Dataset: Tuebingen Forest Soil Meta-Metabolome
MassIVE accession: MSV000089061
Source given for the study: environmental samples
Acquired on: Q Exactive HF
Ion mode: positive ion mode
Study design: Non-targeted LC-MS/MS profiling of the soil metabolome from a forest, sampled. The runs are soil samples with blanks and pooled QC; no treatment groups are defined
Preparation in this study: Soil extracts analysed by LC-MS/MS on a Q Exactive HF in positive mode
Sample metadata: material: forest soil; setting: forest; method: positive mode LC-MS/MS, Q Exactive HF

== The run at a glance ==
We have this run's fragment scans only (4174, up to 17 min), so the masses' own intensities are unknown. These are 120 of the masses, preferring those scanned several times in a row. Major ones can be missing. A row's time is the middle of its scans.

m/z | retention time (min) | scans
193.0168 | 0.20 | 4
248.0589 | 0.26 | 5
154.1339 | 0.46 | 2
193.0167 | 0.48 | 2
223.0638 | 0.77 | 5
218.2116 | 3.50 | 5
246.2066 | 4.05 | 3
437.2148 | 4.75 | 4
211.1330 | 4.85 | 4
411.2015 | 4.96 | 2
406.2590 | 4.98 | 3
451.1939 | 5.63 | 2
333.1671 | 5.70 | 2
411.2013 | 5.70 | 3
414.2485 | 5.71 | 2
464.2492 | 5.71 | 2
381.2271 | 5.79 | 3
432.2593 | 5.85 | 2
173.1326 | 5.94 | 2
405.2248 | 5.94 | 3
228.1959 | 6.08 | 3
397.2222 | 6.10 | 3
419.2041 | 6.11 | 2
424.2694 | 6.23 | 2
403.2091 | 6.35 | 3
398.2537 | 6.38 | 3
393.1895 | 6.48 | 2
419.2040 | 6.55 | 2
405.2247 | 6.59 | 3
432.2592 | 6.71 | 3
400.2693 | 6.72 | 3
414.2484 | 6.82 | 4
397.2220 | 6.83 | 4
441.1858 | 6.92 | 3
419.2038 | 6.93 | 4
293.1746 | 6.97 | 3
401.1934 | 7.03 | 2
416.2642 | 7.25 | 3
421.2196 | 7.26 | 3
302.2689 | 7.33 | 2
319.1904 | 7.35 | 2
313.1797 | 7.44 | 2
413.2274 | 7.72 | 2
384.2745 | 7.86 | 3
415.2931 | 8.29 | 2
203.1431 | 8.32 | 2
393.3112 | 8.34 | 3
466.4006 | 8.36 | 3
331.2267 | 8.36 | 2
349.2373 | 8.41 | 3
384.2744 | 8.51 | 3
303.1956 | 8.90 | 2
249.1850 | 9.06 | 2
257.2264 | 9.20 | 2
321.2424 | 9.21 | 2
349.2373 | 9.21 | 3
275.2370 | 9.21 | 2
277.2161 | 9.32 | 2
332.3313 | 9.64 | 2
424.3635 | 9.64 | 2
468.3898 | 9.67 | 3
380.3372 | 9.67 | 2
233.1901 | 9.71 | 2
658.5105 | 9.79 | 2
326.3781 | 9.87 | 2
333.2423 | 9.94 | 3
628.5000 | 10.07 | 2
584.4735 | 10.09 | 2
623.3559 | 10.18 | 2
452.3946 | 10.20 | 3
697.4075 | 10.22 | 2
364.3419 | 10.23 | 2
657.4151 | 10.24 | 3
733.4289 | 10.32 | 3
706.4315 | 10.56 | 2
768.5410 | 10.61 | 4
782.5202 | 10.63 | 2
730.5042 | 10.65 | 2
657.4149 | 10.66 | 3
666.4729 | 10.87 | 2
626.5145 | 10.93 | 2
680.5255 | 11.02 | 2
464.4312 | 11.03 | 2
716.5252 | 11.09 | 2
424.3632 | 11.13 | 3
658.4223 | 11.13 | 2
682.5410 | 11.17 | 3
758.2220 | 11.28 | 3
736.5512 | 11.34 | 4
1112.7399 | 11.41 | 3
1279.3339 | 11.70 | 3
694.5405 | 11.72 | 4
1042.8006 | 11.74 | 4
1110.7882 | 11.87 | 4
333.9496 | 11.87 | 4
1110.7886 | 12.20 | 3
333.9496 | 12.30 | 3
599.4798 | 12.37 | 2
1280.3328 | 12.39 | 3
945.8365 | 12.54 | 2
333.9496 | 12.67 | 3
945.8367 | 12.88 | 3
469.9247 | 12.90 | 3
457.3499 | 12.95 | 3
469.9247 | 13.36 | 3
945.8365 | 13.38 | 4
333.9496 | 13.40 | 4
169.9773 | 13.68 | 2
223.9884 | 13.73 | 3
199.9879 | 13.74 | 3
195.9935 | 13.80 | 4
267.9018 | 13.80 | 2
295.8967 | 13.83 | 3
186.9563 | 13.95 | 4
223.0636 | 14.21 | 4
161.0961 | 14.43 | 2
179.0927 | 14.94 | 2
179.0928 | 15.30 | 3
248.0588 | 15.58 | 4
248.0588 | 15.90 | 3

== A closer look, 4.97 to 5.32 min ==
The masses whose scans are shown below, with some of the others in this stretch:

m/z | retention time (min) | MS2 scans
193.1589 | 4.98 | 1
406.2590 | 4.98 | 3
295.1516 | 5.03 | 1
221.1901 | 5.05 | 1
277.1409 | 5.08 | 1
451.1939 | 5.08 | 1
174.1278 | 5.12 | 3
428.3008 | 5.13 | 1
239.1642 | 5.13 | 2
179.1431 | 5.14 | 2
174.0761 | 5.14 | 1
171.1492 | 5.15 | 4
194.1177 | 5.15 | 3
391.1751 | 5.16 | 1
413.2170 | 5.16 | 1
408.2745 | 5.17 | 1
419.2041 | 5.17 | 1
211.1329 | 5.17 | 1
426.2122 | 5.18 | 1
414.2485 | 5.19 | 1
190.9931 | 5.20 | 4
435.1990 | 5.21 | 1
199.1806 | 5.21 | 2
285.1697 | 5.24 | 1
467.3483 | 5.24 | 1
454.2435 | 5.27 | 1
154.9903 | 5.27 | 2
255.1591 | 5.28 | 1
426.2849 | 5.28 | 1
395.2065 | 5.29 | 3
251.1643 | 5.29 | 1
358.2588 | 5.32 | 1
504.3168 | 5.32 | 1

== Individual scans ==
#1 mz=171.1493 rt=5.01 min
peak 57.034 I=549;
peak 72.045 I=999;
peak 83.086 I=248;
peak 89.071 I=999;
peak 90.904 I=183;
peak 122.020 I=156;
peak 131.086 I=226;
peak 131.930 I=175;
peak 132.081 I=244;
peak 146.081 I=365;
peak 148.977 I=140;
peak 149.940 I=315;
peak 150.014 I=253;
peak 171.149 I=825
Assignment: C9H19N2O+; most likely C9H18N2O as [M+H]+. No structure assigned. (p = 0.72).
Assigned peaks: 57.034 = C3H5O+ | 72.045 = C3H6NO+ (loss of C6H13N) | 83.086 = C6H11+ (loss of C3H8N2O) | 89.071 = C3H9N2O+ (loss of C6H10) | 171.149 = C9H19N2O+ precursor

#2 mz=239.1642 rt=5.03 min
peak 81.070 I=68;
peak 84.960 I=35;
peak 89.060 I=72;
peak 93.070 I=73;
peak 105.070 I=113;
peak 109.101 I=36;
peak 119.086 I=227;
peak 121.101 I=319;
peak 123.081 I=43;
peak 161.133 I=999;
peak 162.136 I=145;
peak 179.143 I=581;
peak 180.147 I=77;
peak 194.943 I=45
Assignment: C14H23O3+; most likely C14H22O3 as [M+H]+. No structure assigned. (p = 0.92).
Assigned peaks: 81.070 = C6H9+ | 93.070 = C7H9+ | 105.070 = C8H9+ | 119.086 = C9H11+ | 123.081 = C8H11O+ | 161.133 = C12H17+ (loss of C2H6O3) | 179.143 = C12H19O+ (loss of C2H4O2)

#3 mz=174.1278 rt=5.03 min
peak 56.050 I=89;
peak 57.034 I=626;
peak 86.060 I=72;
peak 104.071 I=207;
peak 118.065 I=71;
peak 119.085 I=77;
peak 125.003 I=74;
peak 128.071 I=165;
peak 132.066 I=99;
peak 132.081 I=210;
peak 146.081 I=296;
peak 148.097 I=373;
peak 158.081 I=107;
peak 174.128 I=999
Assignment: Ion formula probably C12H16N+. Much of the strong signal is not assigned to this ion.

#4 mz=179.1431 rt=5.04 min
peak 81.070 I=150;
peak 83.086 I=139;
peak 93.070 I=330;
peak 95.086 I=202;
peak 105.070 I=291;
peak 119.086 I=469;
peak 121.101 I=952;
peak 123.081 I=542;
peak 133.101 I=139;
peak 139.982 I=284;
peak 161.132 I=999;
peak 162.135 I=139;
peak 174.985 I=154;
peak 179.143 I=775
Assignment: C12H19O+; most likely C12H18O as [M+H]+. No structure assigned. (p = 0.88).
Assigned peaks: 81.070 = C6H9+ (loss of C6H10O) | 83.086 = C6H11+ (loss of C6H8O) | 93.070 = C7H9+ (loss of C5H10O) | 95.086 = C7H11+ (loss of C5H8O) | 105.070 = C8H9+ (loss of C4H10O) | 119.086 = C9H11+ (loss of C3H8O) | 123.081 = C8H11O+ (loss of C4H8) | 161.132 = C12H17+ (loss of H2O) | 179.143 = C12H19O+ precursor

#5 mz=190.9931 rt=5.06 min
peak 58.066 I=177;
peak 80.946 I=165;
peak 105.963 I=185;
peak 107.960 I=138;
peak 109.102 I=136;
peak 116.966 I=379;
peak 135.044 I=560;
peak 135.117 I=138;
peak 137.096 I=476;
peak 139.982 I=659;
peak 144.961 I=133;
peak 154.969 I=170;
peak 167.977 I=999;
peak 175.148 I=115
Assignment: Reads as inorganic or metal-containing ion. (p = 0.80)

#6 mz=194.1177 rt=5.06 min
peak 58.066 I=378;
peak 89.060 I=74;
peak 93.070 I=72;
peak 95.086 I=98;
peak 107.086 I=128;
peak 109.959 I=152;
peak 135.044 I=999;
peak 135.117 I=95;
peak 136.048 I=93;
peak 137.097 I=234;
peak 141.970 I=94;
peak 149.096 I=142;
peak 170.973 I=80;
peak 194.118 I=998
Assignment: Ion formula C11H16NO2+; adduct and structure open. (p = 0.98).
Assigned peaks: 58.066 = C3H8N+ | 93.070 = C7H9+ | 95.086 = C7H11+ (loss of C4H5NO2) | 107.086 = C8H11+ (loss of C3H5NO2) | 135.044 = C8H7O2+ (loss of C3H9N) | 135.117 = C10H15+ (loss of CHNO2) | 137.097 = C9H13O+ (loss of C2H3NO) | 149.096 = C10H13O+ (loss of CH3NO) | 194.118 = C11H16NO2+ precursor

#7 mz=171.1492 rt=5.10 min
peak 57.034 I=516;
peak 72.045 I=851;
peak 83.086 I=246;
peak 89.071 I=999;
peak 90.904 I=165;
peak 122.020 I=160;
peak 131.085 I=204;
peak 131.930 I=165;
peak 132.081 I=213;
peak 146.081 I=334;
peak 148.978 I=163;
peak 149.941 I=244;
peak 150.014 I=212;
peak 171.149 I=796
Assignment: C9H19N2O+; most likely C9H18N2O as [M+H]+. No structure assigned. (p = 0.72).
Assigned peaks: 57.034 = C3H5O+ | 72.045 = C3H6NO+ (loss of C6H13N) | 83.086 = C6H11+ (loss of C3H8N2O) | 89.071 = C3H9N2O+ (loss of C6H10) | 171.149 = C9H19N2O+ precursor

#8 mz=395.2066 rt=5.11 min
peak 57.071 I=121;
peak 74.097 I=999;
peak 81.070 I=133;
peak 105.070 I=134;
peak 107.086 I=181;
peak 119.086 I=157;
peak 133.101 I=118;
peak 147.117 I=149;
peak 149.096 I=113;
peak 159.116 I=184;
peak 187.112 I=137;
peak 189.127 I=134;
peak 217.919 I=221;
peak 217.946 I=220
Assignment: Small ions: 147.117 C11H15+, 119.086 C9H11+, 107.086 C8H11+, 105.070 C8H9+, 81.070 C6H9+.

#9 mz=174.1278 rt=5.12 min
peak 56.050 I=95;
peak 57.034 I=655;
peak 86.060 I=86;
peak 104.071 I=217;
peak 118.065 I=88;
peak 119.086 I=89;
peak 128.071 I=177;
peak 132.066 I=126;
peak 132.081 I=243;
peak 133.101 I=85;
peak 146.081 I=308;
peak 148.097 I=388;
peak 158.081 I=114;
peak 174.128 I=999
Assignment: Ion formula probably C12H16N+. Much of the strong signal is not assigned to this ion.

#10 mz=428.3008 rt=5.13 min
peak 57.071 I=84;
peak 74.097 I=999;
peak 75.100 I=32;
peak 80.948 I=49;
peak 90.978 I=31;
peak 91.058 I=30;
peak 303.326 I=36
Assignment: Tentative formulas, best first: C23H42NO6+, score 0.40. Small ions: 74.097 C4H12N+.

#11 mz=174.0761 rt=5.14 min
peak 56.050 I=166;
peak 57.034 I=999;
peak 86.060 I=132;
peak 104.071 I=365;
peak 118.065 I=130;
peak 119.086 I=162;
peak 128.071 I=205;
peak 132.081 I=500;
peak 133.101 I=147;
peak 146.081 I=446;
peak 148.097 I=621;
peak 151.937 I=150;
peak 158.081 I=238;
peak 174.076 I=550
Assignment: Ion formula C7H12NO4+; adduct and structure open.

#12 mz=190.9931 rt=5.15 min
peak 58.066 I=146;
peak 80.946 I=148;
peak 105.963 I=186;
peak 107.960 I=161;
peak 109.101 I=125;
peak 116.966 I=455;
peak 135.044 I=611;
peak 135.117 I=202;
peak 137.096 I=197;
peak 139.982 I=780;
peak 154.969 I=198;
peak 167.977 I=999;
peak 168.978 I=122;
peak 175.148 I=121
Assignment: Reads as inorganic or metal-containing ion. (p = 0.80)

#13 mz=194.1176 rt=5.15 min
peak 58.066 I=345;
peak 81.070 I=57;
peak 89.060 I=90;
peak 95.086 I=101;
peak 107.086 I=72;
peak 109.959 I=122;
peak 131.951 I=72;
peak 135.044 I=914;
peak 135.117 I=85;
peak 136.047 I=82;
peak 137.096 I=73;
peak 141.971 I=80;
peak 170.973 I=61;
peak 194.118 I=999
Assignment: C11H16NO2+; most likely C11H15NO2 as [M+H]+. No structure assigned. (p = 0.82).
Candidates for C11H15NO2 [M+H]+, with the chance of each: 4-[2-(methylamino)propyl]benzoic acid, CNC(C)Cc1ccc(C(=O)O)cc1 0.10 | something else 0.90
Assigned peaks: 58.066 = C3H8N+ | 81.070 = C6H9+ | 95.086 = C7H11+ (loss of C4H5NO2) | 107.086 = C8H11+ (loss of C3H5NO2) | 135.044 = C8H7O2+ (loss of C3H9N) | 135.117 = C10H15+ (loss of CHNO2) | 137.096 = C9H13O+ (loss of C2H3NO) | 194.118 = C11H16NO2+ precursor

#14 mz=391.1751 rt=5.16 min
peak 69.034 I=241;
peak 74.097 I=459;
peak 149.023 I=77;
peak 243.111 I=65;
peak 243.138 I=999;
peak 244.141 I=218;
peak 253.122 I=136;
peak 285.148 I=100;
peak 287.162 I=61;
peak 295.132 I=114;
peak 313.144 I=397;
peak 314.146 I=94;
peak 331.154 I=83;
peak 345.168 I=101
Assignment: C21H27O7+; most likely C21H26O7 as [M+H]+. No structure assigned. (p = 0.87).
Candidates for C21H26O7 [M+H]+, with the chance of each: Salvinorin B, COC(=O)C1CC(O)C(=O)C2C1(C)CCC1C(=O)OC(c3ccoc3)CC12C 0.46 | something else 0.54
Assigned peaks: 69.034 = C4H5O+ | 149.023 = C8H5O3+ | 243.138 = C16H19O2+ | 253.122 = C17H17O2+ | 285.148 = C18H21O3+ | 313.144 = C19H21O4+ (loss of C2H6O3)

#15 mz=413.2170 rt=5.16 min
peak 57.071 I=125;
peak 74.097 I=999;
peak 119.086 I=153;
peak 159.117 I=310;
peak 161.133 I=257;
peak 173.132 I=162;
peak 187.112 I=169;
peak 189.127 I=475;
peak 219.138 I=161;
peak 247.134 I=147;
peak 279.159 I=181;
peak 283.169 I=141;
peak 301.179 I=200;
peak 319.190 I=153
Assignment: Ion formula probably C21H33O8+. (p = 0.65).
Assigned peaks: 57.071 = C4H9+ | 119.086 = C9H11+ | 159.117 = C12H15+ | 161.133 = C12H17+ | 173.132 = C13H17+ | 187.112 = C13H15O+ | 189.127 = C13H17O+ | 219.138 = C14H19O2+ | 247.134 = C15H19O3+ | 279.159 = C16H23O4+ | 283.169 = C19H23O2+ | 301.179 = C19H25O3+

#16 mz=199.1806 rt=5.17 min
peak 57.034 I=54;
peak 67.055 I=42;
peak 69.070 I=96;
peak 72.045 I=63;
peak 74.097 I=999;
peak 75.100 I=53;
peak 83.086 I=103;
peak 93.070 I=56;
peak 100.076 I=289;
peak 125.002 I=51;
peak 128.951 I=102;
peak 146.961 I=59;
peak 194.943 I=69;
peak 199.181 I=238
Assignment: C11H23N2O+; most likely C11H22N2O as [M+H]+. No structure assigned. (p = 0.96). Class: Organic carbonic acids and derivatives.
Candidates for C11H22N2O [M+H]+, with the chance of each: 3-cyclohexyl-1,1-diethylurea, CCN(CC)C(=O)NC1CCCCC1 0.45 | something else 0.55
Assigned peaks: 57.034 = C3H5O+ | 67.055 = C5H7+ | 69.070 = C5H9+ | 72.045 = C3H6NO+ | 74.097 = C4H12N+ | 83.086 = C6H11+ | 93.070 = C7H9+ | 100.076 = C5H10NO+ (loss of C6H13N) | 199.181 = C11H23N2O+ precursor

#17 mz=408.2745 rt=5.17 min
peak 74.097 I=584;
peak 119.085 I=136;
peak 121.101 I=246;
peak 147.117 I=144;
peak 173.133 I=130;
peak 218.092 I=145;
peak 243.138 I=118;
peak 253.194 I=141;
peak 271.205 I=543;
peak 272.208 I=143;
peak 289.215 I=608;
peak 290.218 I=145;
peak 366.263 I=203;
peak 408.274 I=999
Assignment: Ion formula probably C23H38NO5+. (p = 0.79).
Assigned peaks: 74.097 = C4H12N+ | 119.085 = C9H11+ | 147.117 = C11H15+ | 173.133 = C13H17+ | 408.274 = C23H38NO5+ precursor

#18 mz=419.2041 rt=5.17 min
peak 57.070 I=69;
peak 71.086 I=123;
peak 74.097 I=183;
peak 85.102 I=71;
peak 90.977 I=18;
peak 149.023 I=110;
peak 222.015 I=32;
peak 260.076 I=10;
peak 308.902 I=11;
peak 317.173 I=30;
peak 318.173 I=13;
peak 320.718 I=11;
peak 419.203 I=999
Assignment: Ion formula probably C21H32NaO7+. This ion alone may not settle the call. (p = 0.86).
Assigned peaks: 57.070 = C4H9+ | 71.086 = C5H11+ | 85.102 = C6H13+ | 149.023 = C8H5O3+ | 222.015 = C8H7NaO6+• | 317.173 = C17H26NaO4+ | 419.203 = C21H32NaO7+ precursor

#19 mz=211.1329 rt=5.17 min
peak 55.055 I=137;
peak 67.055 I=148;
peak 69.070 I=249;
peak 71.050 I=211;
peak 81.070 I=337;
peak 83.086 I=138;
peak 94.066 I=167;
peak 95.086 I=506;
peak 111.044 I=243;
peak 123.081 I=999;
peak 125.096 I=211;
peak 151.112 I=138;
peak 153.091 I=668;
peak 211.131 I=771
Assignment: Precursor loses C2H4O2 to 151.112. Small ions: 151.112 C10H15O+, 125.096 C8H13O+, 123.081 C8H11O+, 111.044 C6H7O2+, 95.086 C7H11+, 83.086 C6H11+, 81.070 C6H9+, 71.050 C4H7O+, 69.070 C5H9+.

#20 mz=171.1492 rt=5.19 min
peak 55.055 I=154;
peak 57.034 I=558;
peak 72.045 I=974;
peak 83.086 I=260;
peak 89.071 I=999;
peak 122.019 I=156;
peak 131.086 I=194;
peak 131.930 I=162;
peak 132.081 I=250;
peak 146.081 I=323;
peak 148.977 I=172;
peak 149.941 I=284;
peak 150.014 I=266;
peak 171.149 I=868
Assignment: C9H19N2O+; most likely C9H18N2O as [M+H]+. No structure assigned. (p = 0.72).
Assigned peaks: 55.055 = C4H7+ | 57.034 = C3H5O+ | 72.045 = C3H6NO+ (loss of C6H13N) | 83.086 = C6H11+ (loss of C3H8N2O) | 89.071 = C3H9N2O+ (loss of C6H10) | 171.149 = C9H19N2O+ precursor

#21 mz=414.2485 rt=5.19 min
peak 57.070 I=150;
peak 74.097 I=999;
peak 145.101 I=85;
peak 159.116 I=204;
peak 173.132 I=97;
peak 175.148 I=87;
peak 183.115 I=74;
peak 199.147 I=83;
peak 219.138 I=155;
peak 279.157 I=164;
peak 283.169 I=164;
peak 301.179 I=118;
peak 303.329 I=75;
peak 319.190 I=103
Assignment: Ion formula probably C21H36NO7+. (p = 0.60).
Assigned peaks: 57.070 = C4H9+ | 74.097 = C4H12N+ | 145.101 = C11H13+ | 159.116 = C12H15+ | 173.132 = C13H17+ | 175.148 = C13H19+ | 219.138 = C14H19O2+

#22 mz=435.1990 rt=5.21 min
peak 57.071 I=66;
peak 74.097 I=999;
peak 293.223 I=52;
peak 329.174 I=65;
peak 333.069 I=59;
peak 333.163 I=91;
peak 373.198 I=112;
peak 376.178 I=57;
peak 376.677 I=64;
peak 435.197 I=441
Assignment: Ion formula probably C21H32NaO8+. This ion alone may not settle the call. Much of the strong signal is not assigned to this ion.

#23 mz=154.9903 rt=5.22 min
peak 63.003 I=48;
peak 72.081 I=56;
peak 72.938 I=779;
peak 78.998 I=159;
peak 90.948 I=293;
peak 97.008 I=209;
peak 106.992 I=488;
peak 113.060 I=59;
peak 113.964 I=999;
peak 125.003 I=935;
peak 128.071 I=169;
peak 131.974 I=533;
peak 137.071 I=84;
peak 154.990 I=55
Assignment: Probably not a sample metabolite as such: iron adduct ion, FeC4H7N2O+. (p = 0.90)

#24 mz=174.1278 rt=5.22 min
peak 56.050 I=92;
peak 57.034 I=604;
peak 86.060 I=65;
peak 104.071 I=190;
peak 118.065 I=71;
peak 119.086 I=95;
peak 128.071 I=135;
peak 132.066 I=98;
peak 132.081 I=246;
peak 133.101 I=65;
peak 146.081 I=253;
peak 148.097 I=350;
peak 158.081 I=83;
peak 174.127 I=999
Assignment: Ion formula probably C12H16N+. Much of the strong signal is not assigned to this ion.

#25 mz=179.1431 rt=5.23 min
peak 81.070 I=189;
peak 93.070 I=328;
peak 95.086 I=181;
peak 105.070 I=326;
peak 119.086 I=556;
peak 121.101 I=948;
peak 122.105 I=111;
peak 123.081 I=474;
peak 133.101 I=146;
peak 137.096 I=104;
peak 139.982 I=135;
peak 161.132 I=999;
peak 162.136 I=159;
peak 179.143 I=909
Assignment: C12H19O+; most likely C12H18O as [M+H]+. No structure assigned. (p = 0.89).
Assigned peaks: 81.070 = C6H9+ (loss of C6H10O) | 93.070 = C7H9+ (loss of C5H10O) | 95.086 = C7H11+ (loss of C5H8O) | 105.070 = C8H9+ (loss of C4H10O) | 119.086 = C9H11+ (loss of C3H8O) | 123.081 = C8H11O+ (loss of C4H8) | 137.096 = C9H13O+ (loss of C3H6) | 161.132 = C12H17+ (loss of H2O) | 179.143 = C12H19O+ precursor

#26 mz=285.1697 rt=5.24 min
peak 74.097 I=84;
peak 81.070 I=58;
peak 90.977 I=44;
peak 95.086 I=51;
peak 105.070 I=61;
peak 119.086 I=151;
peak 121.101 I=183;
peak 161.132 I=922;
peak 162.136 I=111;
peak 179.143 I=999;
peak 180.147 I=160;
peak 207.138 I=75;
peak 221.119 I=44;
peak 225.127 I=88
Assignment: C15H25O5+; most likely C15H24O5 as [M+H]+. No structure assigned. (p = 0.78).
Assigned peaks: 81.070 = C6H9+ | 95.086 = C7H11+ | 105.070 = C8H9+ | 119.086 = C9H11+ | 161.132 = C12H17+ | 179.143 = C12H19O+ | 207.138 = C13H19O2+ (loss of C2H6O3)

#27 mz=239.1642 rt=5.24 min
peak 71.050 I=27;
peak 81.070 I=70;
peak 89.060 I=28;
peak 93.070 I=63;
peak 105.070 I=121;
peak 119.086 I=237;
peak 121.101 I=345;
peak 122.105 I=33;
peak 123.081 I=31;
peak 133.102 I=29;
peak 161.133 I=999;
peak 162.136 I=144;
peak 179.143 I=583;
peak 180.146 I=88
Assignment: C14H23O3+; most likely C14H22O3 as [M+H]+. No structure assigned. (p = 0.92).
Assigned peaks: 81.070 = C6H9+ | 93.070 = C7H9+ | 105.070 = C8H9+ | 119.086 = C9H11+ | 161.133 = C12H17+ (loss of C2H6O3) | 179.143 = C12H19O+ (loss of C2H4O2)

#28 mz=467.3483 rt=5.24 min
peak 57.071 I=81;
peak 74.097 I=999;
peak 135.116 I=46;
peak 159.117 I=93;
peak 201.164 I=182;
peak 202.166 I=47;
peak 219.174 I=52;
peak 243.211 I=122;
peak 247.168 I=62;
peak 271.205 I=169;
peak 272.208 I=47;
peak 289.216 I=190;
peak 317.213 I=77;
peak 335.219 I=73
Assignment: Ion formula probably C26H47N2O5+. This ion alone may not settle the call. (p = 0.63).
Assigned peaks: 57.071 = C4H9+ | 74.097 = C4H12N+ | 135.116 = C10H15+ | 159.117 = C12H15+ | 201.164 = C15H21+ | 219.174 = C15H23O+ | 243.211 = C18H27+ | 289.216 = C19H29O2+

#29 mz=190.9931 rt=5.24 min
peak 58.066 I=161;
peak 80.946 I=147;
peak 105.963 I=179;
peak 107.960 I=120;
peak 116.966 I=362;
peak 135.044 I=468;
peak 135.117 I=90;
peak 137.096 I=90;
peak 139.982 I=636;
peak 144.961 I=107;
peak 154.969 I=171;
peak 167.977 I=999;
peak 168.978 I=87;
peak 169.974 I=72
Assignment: Reads as inorganic or metal-containing ion. (p = 0.80)

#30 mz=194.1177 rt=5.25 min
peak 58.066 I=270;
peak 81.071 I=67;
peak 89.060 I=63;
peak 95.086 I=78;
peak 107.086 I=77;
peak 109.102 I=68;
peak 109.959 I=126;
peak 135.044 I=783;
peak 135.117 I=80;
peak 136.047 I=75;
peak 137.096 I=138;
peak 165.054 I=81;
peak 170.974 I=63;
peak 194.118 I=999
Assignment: C11H16NO2+; most likely C11H15NO2 as [M+H]+. No structure assigned. (p = 0.80).
Assigned peaks: 58.066 = C3H8N+ | 81.071 = C6H9+ | 95.086 = C7H11+ (loss of C4H5NO2) | 107.086 = C8H11+ (loss of C3H5NO2) | 109.102 = C8H13+ (loss of C3H3NO2) | 135.044 = C8H7O2+ (loss of C3H9N) | 135.117 = C10H15+ (loss of CHNO2) | 137.096 = C9H13O+ (loss of C2H3NO) | 194.118 = C11H16NO2+ precursor

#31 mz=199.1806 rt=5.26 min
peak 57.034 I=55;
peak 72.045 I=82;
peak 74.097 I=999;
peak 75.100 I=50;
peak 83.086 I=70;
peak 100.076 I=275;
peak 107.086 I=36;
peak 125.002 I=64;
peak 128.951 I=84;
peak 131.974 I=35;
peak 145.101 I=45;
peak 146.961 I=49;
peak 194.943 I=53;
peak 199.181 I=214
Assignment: C11H23N2O+; most likely C11H22N2O as [M+H]+. No structure assigned. (p = 0.96). Class: Organic carbonic acids and derivatives.
Candidates for C11H22N2O [M+H]+, with the chance of each: 3-cyclohexyl-1,1-diethylurea, CCN(CC)C(=O)NC1CCCCC1 0.45 | something else 0.55
Assigned peaks: 57.034 = C3H5O+ | 72.045 = C3H6NO+ | 74.097 = C4H12N+ | 83.086 = C6H11+ | 100.076 = C5H10NO+ (loss of C6H13N) | 199.181 = C11H23N2O+ precursor

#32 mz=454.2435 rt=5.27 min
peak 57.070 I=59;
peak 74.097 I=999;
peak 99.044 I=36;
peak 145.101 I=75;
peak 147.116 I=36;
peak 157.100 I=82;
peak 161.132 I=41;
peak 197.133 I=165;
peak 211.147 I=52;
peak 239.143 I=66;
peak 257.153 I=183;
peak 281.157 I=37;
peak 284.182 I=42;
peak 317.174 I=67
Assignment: Ion formula probably C23H36NO8+. (p = 0.73).
Assigned peaks: 57.070 = C4H9+ | 145.101 = C11H13+ | 161.132 = C12H17+ | 197.133 = C15H17+ | 239.143 = C17H19O+ | 257.153 = C17H21O2+

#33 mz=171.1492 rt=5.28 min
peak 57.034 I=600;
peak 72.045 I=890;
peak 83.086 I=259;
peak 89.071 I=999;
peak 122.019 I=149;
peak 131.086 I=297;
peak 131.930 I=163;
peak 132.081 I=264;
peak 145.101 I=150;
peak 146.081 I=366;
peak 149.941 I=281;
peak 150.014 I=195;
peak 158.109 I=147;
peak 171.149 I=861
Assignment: C9H19N2O+; most likely C9H18N2O as [M+H]+. No structure assigned. (p = 0.80).
Assigned peaks: 57.034 = C3H5O+ | 72.045 = C3H6NO+ (loss of C6H13N) | 83.086 = C6H11+ (loss of C3H8N2O) | 89.071 = C3H9N2O+ (loss of C6H10) | 171.149 = C9H19N2O+ precursor

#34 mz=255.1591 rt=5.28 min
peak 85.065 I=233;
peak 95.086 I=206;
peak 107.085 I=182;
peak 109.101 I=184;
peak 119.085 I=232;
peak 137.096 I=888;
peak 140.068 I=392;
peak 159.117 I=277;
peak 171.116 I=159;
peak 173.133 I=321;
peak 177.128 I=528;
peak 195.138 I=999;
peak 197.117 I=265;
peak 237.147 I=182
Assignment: C14H23O4+; most likely C14H22O4 as [M+H]+. No structure assigned. (p = 0.84).
Assigned peaks: 85.065 = C5H9O+ | 95.086 = C7H11+ | 107.085 = C8H11+ | 109.101 = C8H13+ | 119.085 = C9H11+ | 137.096 = C9H13O+ | 159.117 = C12H15+ | 171.116 = C13H15+ | 173.133 = C13H17+ | 177.128 = C12H17O+ (loss of C2H6O3) | 195.138 = C12H19O2+ (loss of C2H4O2) | 197.117 = C11H17O3+ (loss of C3H6O)

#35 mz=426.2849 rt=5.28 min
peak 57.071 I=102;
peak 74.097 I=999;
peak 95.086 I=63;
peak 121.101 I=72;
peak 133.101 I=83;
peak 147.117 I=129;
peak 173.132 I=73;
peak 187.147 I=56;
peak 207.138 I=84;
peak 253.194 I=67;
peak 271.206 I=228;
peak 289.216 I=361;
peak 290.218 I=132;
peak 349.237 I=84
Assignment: Ion formula C23H40NO6+; adduct and structure open. (p = 0.99).
Assigned peaks: 57.071 = C4H9+ | 95.086 = C7H11+ | 147.117 = C11H15+ | 173.132 = C13H17+ | 207.138 = C13H19O2+ | 289.216 = C19H29O2+ | 349.237 = C21H33O4+ (loss of C2H7NO2)

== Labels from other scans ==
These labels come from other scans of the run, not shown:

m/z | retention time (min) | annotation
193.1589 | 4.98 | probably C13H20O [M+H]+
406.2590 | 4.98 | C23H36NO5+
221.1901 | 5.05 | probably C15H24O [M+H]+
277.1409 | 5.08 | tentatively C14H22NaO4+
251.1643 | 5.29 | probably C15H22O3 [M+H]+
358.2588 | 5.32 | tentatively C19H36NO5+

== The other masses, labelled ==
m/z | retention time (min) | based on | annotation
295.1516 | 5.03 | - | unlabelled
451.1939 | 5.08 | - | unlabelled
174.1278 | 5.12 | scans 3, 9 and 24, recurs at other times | tentatively C12H16N+ (the spectrum may be mixed) (perhaps background, or a peak's tail)
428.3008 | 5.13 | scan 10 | unlabelled
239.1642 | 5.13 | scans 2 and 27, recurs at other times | probably C14H22O3 [M+H]+ (perhaps background, or a peak's tail)
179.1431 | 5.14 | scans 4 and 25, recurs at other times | probably C12H18O [M+H]+ (perhaps background, or a peak's tail)
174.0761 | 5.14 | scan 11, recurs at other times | probably C7H12NO4+ (perhaps background, or a peak's tail)
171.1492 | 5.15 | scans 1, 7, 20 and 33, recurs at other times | probably C9H18N2O [M+H]+ (perhaps background, or a peak's tail)
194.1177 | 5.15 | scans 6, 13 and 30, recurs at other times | probably C11H15NO2 [M+H]+ (perhaps background, or a peak's tail)
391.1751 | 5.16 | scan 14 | probably C21H26O7 [M+H]+
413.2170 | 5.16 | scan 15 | tentatively C21H33O8+
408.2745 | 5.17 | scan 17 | tentatively C23H38NO5+
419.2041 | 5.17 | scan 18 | tentatively C21H32NaO7+
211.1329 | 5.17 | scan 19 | unlabelled
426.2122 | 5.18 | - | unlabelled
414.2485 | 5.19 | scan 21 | tentatively C21H36NO7+
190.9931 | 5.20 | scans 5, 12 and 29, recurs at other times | probably an inorganic or metal-containing ion (perhaps background, or a peak's tail)
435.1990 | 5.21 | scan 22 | tentatively C21H32NaO8+ (the spectrum may be mixed)
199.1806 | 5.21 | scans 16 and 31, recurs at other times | probably C11H22N2O [M+H]+ (perhaps background, or a peak's tail)
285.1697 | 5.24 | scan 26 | probably C15H24O5 [M+H]+
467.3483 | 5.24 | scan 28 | tentatively C26H47N2O5+
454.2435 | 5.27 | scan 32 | tentatively C23H36NO8+
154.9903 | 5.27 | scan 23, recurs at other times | probably an iron adduct ion (perhaps background, or a peak's tail)
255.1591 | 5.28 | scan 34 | probably C14H22O4 [M+H]+
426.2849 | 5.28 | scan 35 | C23H40NO6+
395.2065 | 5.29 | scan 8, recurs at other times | unlabelled (perhaps background, or a peak's tail)
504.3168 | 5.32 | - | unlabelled